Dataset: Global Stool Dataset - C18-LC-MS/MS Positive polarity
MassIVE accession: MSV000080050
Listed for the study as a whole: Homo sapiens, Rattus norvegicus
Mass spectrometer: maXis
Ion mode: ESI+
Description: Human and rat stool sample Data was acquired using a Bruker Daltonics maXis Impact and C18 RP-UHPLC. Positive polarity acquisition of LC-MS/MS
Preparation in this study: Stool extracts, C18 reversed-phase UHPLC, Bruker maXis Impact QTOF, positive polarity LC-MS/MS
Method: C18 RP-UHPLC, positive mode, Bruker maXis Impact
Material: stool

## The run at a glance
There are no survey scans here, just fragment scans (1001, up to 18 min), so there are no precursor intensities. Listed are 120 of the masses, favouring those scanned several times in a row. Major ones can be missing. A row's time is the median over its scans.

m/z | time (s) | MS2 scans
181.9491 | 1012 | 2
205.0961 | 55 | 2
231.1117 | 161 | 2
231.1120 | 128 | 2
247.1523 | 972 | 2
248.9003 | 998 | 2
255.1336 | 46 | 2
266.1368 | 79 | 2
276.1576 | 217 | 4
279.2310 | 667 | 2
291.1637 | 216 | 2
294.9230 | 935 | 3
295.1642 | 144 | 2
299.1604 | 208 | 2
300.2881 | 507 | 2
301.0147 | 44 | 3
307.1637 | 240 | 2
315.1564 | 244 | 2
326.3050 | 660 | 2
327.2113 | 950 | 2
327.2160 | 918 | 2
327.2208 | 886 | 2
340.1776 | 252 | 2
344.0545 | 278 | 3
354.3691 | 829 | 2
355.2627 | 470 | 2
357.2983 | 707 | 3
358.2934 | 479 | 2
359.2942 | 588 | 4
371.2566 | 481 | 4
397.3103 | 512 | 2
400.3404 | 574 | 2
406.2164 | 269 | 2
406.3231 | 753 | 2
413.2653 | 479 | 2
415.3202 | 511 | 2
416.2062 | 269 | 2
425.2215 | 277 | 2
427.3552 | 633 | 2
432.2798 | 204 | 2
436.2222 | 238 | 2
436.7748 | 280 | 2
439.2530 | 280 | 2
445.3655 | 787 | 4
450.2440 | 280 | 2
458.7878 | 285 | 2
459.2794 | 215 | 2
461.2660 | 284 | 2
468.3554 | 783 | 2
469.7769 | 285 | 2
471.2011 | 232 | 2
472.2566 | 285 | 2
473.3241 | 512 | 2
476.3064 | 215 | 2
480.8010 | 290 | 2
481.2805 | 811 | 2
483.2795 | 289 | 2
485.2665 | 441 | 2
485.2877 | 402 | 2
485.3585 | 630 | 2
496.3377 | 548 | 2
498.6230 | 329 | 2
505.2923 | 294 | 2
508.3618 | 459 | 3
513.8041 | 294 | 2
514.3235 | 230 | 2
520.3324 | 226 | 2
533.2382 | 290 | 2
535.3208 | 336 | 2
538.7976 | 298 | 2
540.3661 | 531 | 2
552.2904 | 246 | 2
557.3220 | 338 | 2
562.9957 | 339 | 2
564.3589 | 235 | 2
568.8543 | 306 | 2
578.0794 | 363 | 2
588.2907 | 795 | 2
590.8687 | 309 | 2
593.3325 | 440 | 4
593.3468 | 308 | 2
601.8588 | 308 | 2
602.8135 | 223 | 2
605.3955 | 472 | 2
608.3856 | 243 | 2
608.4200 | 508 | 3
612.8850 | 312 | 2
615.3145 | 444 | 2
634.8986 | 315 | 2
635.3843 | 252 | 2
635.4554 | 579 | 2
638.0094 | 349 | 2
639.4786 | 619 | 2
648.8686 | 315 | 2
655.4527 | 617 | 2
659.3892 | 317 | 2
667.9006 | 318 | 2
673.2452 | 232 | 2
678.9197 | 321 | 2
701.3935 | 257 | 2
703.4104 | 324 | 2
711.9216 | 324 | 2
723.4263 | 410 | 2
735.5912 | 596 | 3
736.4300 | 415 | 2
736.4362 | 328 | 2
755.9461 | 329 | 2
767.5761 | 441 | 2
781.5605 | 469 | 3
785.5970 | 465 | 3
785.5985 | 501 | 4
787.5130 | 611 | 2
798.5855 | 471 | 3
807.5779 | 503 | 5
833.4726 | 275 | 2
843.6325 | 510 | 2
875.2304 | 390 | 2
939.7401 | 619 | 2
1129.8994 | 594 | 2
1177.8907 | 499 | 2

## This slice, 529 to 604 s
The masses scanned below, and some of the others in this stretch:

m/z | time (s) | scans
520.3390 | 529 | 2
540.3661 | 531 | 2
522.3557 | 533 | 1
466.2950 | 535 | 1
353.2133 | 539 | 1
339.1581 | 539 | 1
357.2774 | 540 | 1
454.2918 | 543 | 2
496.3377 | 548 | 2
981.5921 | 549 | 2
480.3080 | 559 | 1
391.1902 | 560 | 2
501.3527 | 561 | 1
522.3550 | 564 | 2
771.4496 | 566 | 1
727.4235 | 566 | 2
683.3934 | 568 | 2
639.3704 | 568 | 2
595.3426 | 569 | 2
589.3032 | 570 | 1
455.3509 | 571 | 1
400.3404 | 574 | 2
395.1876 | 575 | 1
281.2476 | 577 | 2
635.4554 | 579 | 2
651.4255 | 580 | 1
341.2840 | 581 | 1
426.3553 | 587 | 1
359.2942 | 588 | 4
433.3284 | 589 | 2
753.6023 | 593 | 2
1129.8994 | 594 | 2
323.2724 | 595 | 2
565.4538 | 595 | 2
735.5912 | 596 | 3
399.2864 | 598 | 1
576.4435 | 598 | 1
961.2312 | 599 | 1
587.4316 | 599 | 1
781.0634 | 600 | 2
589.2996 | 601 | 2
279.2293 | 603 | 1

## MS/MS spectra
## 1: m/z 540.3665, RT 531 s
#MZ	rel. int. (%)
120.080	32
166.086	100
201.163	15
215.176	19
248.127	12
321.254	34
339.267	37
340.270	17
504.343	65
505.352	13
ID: Level 3: C33H49NO5 | [M+H]+ | Phe-DCA or isomer | CC(CCC(=O)NC(Cc1ccccc1)C(=O)O)C1CCC2C3CCC4CC(O)CCC4(C)C3CC(O)C12C Ambiguous: Phenylalanine conjugated chenodeoxycholic acid (CC(CCC(=O)NC(Cc1ccccc1)C(=O)O)C1CCC2C3C(O)CC4CC(O)CCC4(C)C3CCC12C) fits too.
Peaks: 339.267 C24H35O+; 321.254 C24H33+; 248.127 C14H18NO3+; 201.163 C15H21+; 166.086 C9H12NO2+; 120.080 C8H10N+

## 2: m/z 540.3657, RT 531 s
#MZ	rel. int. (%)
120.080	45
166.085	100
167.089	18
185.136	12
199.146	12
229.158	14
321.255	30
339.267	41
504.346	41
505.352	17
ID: [M+H]+ of C33H49NO5; best candidate, uncertain: Phe-DCA, CC(CCC(=O)NC(Cc1ccccc1)C(=O)O)C1CCC2C3CCC4CC(O)CCC4(C)C3CC(O)C12C. Estimated probability 0.64. Class: Steroids and steroid derivatives.
Peaks: 504.346 C33H46NO3+ (loss of 2 H2O); 339.267 C24H35O+; 321.255 C24H33+; 229.158 C16H21O+; 199.146 C15H19+; 166.085 C9H12NO2+; 120.080 C8H10N+
Structure candidates for C33H49NO5 [M+H]+, most likely first: Phe-DCA, CC(CCC(=O)NC(Cc1ccccc1)C(=O)O)C1CCC2C3CCC4CC(O)CCC4(C)C3CC(O)C12C, p=64%; Phenylalanine conjugated chenodeoxycholic acid, CC(CCC(=O)NC(Cc1ccccc1)C(=O)O)C1CCC2C3C(O)CC4CC(O)CCC4(C)C3CCC12C, p=4%; not listed, p=32%

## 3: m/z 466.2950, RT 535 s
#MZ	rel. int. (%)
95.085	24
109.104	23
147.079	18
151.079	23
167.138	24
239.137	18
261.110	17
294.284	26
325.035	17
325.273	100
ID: Composition C22H45NO7P+; not identified further. A better scan would help confirm this.

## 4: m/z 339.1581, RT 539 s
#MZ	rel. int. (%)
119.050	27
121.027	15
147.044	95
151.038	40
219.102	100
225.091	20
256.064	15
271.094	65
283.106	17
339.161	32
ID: Likely Bavachinin, COc1cc2c(cc1CC=C(C)C)C(=O)CC(c1ccc(O)cc1)O2 (C21H22O4, [M+H]+). Estimated probability 0.78.
Peaks: 339.161 C21H23O4+ (precursor); 271.094 C16H15O4+ (piece *c1cc2c(cc1OC)OC(c1ccc(O)cc1)CC2=O); 225.091 C15H13O2+; 219.102 C13H15O3+; 151.038 C8H7O3+; 147.044 C9H7O2+; 121.027 C7H5O2+; 119.050 C8H7O+
Structure candidates for C21H22O4 [M+H]+, most likely first: Bavachinin, COc1cc2c(cc1CC=C(C)C)C(=O)CC(c1ccc(O)cc1)O2, p=78%; COc1cc(C2CC(=O)c3ccccc3O2)ccc1OCC=C(C)C, p=3%; not listed, p=19%

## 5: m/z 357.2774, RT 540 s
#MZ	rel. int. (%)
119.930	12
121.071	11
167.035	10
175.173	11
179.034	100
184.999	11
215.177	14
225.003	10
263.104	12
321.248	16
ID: Composition C24H37O2+; not identified further. A better scan would help confirm this. Some main peaks are unassigned, so the spectrum may be mixed.

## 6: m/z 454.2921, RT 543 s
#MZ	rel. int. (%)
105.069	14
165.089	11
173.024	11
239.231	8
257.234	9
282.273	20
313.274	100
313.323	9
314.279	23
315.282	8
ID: Level 3: LPE 16:0 | C21H44NO7P | [M+H]+.
Peaks: 313.274 C19H37O3+; 165.089 C10H13O2+; 105.069 C8H9+

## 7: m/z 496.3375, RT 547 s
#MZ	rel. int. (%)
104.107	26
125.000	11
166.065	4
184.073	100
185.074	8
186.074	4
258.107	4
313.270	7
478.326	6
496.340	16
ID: Level 3: LPC 16:0 | C24H50NO7P | [M+H]+.
Peaks: 496.340 C24H51NO7P+ (precursor); 478.326 C24H49NO6P+ (loss of H2O); 313.270 C19H37O3+; 186.074 C8H12NO4+; 184.073 C5H15NO4P+; 125.000 C2H6O4P+; 104.107 C5H14NO+

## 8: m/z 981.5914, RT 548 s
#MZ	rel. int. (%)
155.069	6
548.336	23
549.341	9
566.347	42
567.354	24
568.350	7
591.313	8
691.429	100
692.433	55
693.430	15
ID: Ion formula probably C60H82N2NaO8+. Another ion of the same compound would help confirm this. Estimated probability 0.62.

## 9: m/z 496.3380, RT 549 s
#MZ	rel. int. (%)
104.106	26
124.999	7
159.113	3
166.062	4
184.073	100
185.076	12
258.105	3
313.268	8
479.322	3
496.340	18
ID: Lipid: LPC 16:0 (C24H50NO7P, [M+H]+).
Peaks: 496.340 C24H51NO7P+ (precursor); 184.073 C5H15NO4P+; 166.062 C5H13NO3P+; 124.999 C2H6O4P+; 104.106 C5H14NO+

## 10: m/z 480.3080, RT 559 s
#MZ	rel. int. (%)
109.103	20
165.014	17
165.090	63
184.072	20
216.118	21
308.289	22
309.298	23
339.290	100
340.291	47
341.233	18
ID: Ion formula probably C23H47NO7P+.

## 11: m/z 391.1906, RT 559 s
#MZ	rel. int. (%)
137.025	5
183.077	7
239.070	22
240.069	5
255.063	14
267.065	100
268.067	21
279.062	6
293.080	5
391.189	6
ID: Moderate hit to 3-[3-[(2E)-3,7-dimethylocta-2,6-dienyl]-4-hydroxyphenyl]-7-hydroxychromen-4-one, CC(C)=CCCC(C)=CCc1cc(-c2coc3cc(O)ccc3c2=O)ccc1O; C25H26O4 as [M+H]+. The formula is firmer than the structure. (Isoflavonoids).
Peaks: 391.189 C25H27O4+ (precursor); 293.080 C18H13O4+ (loss of C7H14); 279.062 C17H11O4+; 267.065 C16H11O4+; 255.063 C15H11O4+; 239.070 C15H11O3+

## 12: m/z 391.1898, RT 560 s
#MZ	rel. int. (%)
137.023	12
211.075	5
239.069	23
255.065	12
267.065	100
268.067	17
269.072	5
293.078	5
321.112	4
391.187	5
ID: Likely formula C25H26O4 ([M+H]+, ion C25H27O4+). Estimated probability 0.93.
Peaks: 391.187 C25H27O4+ (precursor); 321.112 C20H17O4+ (loss of C5H10); 293.078 C18H13O4+ (loss of C7H14); 267.065 C16H11O4+; 255.065 C15H11O4+; 239.069 C15H11O3+; 211.075 C14H11O2+; 137.023 C7H5O3+
Structure candidates for C25H26O4 [M+H]+, most likely first: CC(C)=CCCC(C)=CCc1cc(-c2coc3cc(O)ccc3c2=O)ccc1O, p=27%; CC(C)=CCCC(C)=CCc1c(O)ccc2c(=O)c(-c3ccc(O)cc3)coc12, p=12%; not listed, p=61%

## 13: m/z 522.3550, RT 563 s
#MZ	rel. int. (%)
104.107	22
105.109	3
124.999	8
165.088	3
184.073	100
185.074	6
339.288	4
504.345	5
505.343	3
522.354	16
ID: [M+H]+ of LPC 18:1, C26H52NO7P (rule-based lipid annotation). The chain is known only by its carbons and double bonds.
Peaks: 522.354 C26H53NO7P+ (precursor); 504.345 C26H51NO6P+ (loss of H2O); 184.073 C5H15NO4P+; 124.999 C2H6O4P+; 104.107 C5H14NO+

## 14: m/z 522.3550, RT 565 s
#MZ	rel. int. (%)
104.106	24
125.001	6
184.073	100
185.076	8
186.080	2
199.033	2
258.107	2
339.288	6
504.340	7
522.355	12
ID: lysophosphatidylcholine; LPC 18:1; C26H52NO7P; [M+H]+.
Peaks: 522.355 C26H53NO7P+ (precursor); 504.340 C26H51NO6P+ (loss of H2O); 339.288 C21H39O3+; 104.106 C5H14NO+

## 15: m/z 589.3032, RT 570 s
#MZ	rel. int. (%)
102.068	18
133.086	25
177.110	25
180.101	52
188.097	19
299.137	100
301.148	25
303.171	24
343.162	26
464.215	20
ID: Ion formula probably C33H41N4O6+. A better scan would help confirm this. Estimated probability 0.68.
Peaks: 464.215 C26H30N3O5+; 301.148 C12H21N4O5+; 299.137 C17H19N2O3+; 180.101 C10H14NO2+
Structure candidates for C33H40N4O6 [M+H]+, most likely first: CCC1=C(C)C(=Cc2[nH]c(Cc3[nH]c(C=C4NC(=O)C(C)=C4CC)c(C)c3CCC(=O)O)c(CCC(=O)O)c2C)NC1=O, p=25%; CCC1=C(C)C(Cc2[nH]c(Cc3[nH]c(CC4=NC(=O)C(C)=C4CC)c(C)c3CCC(=O)O)c(CCC(=O)O)c2C)=NC1=O, p=3%; CCC1=C(C)C(=O)NC1=Cc1[nH]c(Cc2[nH]c(CC3=NC(=O)C(C)=C3CC)c(CCC(=O)O)c2C)c(C)c1CCC(=O)O, p=3%; not listed, p=69%

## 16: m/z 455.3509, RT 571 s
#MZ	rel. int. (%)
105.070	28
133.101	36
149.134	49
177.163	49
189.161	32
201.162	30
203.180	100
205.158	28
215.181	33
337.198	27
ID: Composition C30H47O3+; not identified further. Some main peaks are unassigned, so the spectrum may be mixed.

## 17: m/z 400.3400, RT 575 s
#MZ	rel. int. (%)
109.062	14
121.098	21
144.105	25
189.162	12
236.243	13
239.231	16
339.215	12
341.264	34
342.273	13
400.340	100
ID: Ion formula probably C23H46NO4+. Some main peaks are unassigned, so the spectrum may be mixed.

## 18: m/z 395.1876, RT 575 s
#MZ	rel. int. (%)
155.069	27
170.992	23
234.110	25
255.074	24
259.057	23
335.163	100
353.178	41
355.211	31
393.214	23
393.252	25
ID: Precursor loses C2H2O to 353.178. Formula: undetermined. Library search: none.

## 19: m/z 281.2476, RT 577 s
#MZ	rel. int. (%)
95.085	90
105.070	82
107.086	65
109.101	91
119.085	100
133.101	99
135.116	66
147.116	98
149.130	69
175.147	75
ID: Composition C18H33O2+; not identified further. Estimated probability 1.00.
Peaks: 147.116 C11H15+; 135.116 C10H15+; 133.101 C10H13+; 119.085 C9H11+; 109.101 C8H13+; 107.086 C8H11+; 105.070 C8H9+; 95.085 C7H11+

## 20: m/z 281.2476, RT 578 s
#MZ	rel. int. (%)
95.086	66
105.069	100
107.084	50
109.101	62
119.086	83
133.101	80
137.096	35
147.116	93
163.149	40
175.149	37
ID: Composition C18H33O2+; not identified further. Estimated probability 1.00.
Peaks: 147.116 C11H15+; 137.096 C9H13O+; 133.101 C10H13+; 119.086 C9H11+; 109.101 C8H13+; 107.084 C8H11+; 105.069 C8H9+; 95.086 C7H11+

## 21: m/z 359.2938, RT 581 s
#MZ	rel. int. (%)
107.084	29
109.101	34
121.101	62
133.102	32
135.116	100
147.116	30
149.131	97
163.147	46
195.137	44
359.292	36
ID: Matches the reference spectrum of Lithocholic acid. Formula C24H40O3, ion [M+H-H2O]+, structure CC(CCC(=O)O)C1CCC2C3CCC4CC(O)CCC4(C)C3CCC12C.
Peaks: 359.292 C24H39O2+ (precursor); 195.137 C12H19O2+; 163.147 C12H19+; 149.131 C11H17+; 147.116 C11H15+; 135.116 C10H15+; 133.102 C10H13+; 121.101 C9H13+; 109.101 C8H13+; 107.084 C8H11+

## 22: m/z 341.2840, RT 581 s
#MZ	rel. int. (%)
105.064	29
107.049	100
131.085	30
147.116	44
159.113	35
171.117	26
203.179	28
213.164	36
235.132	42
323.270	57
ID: Ion formula probably C24H37O+. Some main peaks are unassigned, so the spectrum may be mixed.

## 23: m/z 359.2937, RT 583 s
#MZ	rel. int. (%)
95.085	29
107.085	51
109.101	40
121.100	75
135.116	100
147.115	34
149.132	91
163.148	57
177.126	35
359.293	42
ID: Putatively Lithocholic acid (C24H40O3, [M+H-H2O]+): CC(CCC(=O)O)C1CCC2C3CCC4CC(O)CCC4(C)C3CCC12C. Belongs to Steroids and steroid derivatives.
Peaks: 359.293 C24H39O2+ (precursor); 177.126 C12H17O+; 163.148 C12H19+; 149.132 C11H17+; 147.115 C11H15+; 135.116 C10H15+; 121.100 C9H13+; 109.101 C8H13+; 107.085 C8H11+; 95.085 C7H11+

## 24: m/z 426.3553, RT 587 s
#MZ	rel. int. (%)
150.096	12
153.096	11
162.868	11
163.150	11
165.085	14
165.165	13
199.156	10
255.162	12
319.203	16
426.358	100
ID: Ion formula probably C25H48NO4+. A better scan would help confirm this.

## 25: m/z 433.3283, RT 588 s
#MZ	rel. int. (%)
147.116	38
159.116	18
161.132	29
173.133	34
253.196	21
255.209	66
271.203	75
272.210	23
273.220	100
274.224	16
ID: Likely formula C27H44O4 ([M+H]+, ion C27H45O4+). Estimated probability 0.82.
Peaks: 273.220 C19H29O+; 271.203 C19H27O+; 255.209 C19H27+; 173.133 C13H17+; 161.132 C12H17+; 159.116 C12H15+; 147.116 C11H15+

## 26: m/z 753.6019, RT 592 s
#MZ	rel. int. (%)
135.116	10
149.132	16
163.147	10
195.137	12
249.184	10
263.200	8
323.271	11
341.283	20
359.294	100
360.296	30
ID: Comes out with scan 21, and together they fit one molecule, C24H40O3, as [M+H-H2O]+ there and [2M+H]+ here. So this ion is probably C48H81O6+.
Peaks: 359.294 C24H39O2+; 341.283 C24H37O+; 323.271 C24H35+; 263.200 C17H27O2+; 249.184 C16H25O2+; 195.137 C12H19O2+; 163.147 C12H19+; 149.132 C11H17+; 135.116 C10H15+

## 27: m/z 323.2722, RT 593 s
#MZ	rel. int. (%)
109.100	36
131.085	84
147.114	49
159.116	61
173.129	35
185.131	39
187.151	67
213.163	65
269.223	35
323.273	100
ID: Composition C24H35+; not identified further. Another ion of the same compound would help confirm this.

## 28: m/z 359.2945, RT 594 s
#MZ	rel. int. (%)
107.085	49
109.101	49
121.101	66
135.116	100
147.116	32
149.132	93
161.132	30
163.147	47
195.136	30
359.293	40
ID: Composition C24H39O2+; not identified further. Estimated probability 1.00. Class: Steroids and steroid derivatives. May be an in-source fragment.
Peaks: 359.293 C24H39O2+ (precursor); 195.136 C12H19O2+; 163.147 C12H19+; 161.132 C12H17+; 149.132 C11H17+; 147.116 C11H15+; 135.116 C10H15+; 121.101 C9H13+; 109.101 C8H13+; 107.085 C8H11+

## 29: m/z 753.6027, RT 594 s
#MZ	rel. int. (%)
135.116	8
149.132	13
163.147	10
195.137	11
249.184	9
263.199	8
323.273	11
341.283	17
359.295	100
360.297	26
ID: This mass peaks at the same time as that of scan 21, and together they fit one molecule, C24H40O3, as [M+H-H2O]+ there and [2M+H]+ here. The ion is then C48H81O6+.
Peaks: 359.295 C24H39O2+; 341.283 C24H37O+; 323.273 C24H35+; 263.199 C17H27O2+; 249.184 C16H25O2+; 195.137 C12H19O2+; 163.147 C12H19+; 149.132 C11H17+; 135.116 C10H15+

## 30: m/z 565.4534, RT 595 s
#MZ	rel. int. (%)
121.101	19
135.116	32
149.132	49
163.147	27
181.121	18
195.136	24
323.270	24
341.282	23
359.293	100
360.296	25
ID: By mass alone: 149.132 C11H17+, 135.116 C10H15+, 121.101 C9H13+. Tentative formulas, best first: C33H61N2O5+ 0.14. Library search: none.

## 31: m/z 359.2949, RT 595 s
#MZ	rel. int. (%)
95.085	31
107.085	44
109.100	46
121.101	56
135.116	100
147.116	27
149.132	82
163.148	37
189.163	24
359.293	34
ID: Composition C24H39O2+; not identified further. Estimated probability 1.00. Class: Steroids and steroid derivatives. May be an in-source fragment.
Peaks: 359.293 C24H39O2+ (precursor); 189.163 C14H21+; 163.148 C12H19+; 149.132 C11H17+; 147.116 C11H15+; 135.116 C10H15+; 121.101 C9H13+; 109.100 C8H13+; 107.085 C8H11+; 95.085 C7H11+

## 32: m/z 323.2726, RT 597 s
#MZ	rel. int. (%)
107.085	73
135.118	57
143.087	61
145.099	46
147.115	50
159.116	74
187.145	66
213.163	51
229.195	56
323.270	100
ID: Composition C24H35+; not identified further. Estimated probability 0.94.
Peaks: 323.270 C24H35+ (precursor); 229.195 C17H25+ (loss of C7H10); 213.163 C16H21+; 159.116 C12H15+; 147.115 C11H15+; 135.118 C10H15+; 107.085 C8H11+

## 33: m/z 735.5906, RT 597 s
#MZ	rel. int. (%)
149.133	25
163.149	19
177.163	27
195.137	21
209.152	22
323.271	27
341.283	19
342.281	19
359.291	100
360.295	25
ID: [M+H]+ of C48H78O5; a weak lead is CC(CCC(=O)OC1CCC2(C)C(CCC3C2CCC2(C)C(C(C)CCC(=O)O)CCC32)C1)C1CCC2C3CCC4CC(O)CCC4(C)C3CCC12C or something close to it. Estimated probability 0.51.
Peaks: 359.291 C24H39O2+; 341.283 C24H37O+; 323.271 C24H35+; 209.152 C13H21O2+; 195.137 C12H19O2+; 177.163 C13H21+; 163.149 C12H19+; 149.133 C11H17+
Structure candidates for C48H78O5 [M+H]+, most likely first: CC(CCC(=O)OC1CCC2(C)C(CCC3C2CCC2(C)C(C(C)CCC(=O)O)CCC32)C1)C1CCC2C3CCC4CC(O)CCC4(C)C3CCC12C, p=24%; CC(CCC(=O)OC(=O)CCC(C)C1CCC2C3CCC4CC(O)CCC4(C)C3CCC12C)C1CCC2C3CCC4CC(O)CCC4(C)C3CCC12C, p=4%; not listed, p=72%

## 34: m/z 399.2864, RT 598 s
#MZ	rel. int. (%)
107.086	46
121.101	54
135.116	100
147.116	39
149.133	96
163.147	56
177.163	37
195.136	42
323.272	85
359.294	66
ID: Lithocholic acid, C24H40O3, [M+Na]+, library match (level 2). SMILES CC(CCC(=O)O)C1CCC2C3CCC4CC(O)CCC4(C)C3CCC12C.
Peaks: 359.294 C24H39O2+ (loss of HNaO); 177.163 C13H21+; 163.147 C12H19+; 149.133 C11H17+; 147.116 C11H15+; 135.116 C10H15+; 121.101 C9H13+; 107.086 C8H11+

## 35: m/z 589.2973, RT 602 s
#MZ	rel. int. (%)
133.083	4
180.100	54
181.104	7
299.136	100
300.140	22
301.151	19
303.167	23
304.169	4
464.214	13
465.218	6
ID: [M+H]+ of C33H40N4O6; a weak lead is C=CC1=C(C)C(Cc2[nH]c(Cc3[nH]c(C=C4NC(=O)C(C)=C4CC)c(C)c3CCC(=O)O)c(CCC(=O)O)c2C)NC1=O or something close to it. Estimated probability 0.51. Class: Tetrapyrroles and derivatives.
Peaks: 464.214 C26H30N3O5+; 180.100 C10H14NO2+

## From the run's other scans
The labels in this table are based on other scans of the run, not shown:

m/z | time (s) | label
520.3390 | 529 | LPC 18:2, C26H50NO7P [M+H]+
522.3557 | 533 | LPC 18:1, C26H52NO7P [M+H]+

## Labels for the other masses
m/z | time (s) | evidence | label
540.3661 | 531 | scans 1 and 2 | tentatively Phe-DCA or an isomer, C33H49NO5 [M+H]+
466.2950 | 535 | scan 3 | probably C22H45NO7P+
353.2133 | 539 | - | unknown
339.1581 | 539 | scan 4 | likely Bavachinin, C21H22O4 [M+H]+
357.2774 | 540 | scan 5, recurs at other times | probably C24H37O2+ (the spectrum may be mixed) (perhaps background, or a peak's tail)
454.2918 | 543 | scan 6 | LPE 16:0, C21H44NO7P [M+H]+
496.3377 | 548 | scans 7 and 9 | LPC 16:0, C24H50NO7P [M+H]+
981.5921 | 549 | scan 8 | tentatively C60H82N2NaO8+
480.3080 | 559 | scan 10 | tentatively C23H47NO7P+
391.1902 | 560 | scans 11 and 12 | tentatively 3-[3-[(2E)-3,7-dimethylocta-2,6-dienyl]-4-hydroxyphenyl]-7-hydroxychromen-4-one or an isomer, C25H26O4 [M+H]+
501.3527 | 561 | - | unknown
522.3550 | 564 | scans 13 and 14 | LPC 18:1, C26H52NO7P [M+H]+
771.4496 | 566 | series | likely an ethoxylated polymer, one of a series with steps of C2H4O
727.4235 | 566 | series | likely an ethoxylated polymer, one of a series with steps of C2H4O
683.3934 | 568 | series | likely an ethoxylated polymer, one of a series with steps of C2H4O
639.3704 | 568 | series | likely an ethoxylated polymer, one of a series with steps of C2H4O
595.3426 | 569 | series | likely an ethoxylated polymer, one of a series with steps of C2H4O
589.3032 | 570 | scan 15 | tentatively C33H41N4O6+
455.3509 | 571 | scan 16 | probably C30H47O3+ (the spectrum may be mixed)
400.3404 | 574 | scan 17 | tentatively C23H46NO4+ (the spectrum may be mixed)
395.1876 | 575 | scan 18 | unknown
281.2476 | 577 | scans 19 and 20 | C18H33O2+
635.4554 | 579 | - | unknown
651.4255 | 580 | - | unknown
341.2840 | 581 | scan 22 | tentatively C24H37O+ (the spectrum may be mixed)
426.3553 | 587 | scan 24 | tentatively C25H48NO4+
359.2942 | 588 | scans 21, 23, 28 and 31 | putatively Lithocholic acid, C24H40O3 [M+H-H2O]+
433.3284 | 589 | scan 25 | probably C27H44O4 [M+H]+
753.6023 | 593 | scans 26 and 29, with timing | probably [2M+H]+ of the molecule that gives 359.2942 (putatively Lithocholic acid)
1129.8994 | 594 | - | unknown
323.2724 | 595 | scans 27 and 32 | probably C24H35+
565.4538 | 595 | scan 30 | unknown
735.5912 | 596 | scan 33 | tentatively CC(CCC(=O)OC1CCC2(C)C(CCC3C2CCC2(C)C(C(C)CCC(=O)O)CCC32)C1)C1CCC2C3CCC4CC(O)CCC4(C)C3CCC12C or an isomer, C48H78O5 [M+H]+
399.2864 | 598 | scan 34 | putatively Lithocholic acid, C24H40O3 [M+Na]+
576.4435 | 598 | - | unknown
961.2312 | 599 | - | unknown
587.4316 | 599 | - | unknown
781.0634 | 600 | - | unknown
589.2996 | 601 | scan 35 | tentatively C=CC1=C(C)C(Cc2[nH]c(Cc3[nH]c(C=C4NC(=O)C(C)=C4CC)c(C)c3CCC(=O)O)c(CCC(=O)O)c2C)NC1=O or an isomer, C33H40N4O6 [M+H]+
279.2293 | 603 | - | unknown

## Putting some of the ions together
- At 588 s, 2 masses probably come from one molecule, putatively Lithocholic acid (C24H40O3): 359.2942 [M+H-H2O]+ and 753.6023 [2M+H]+.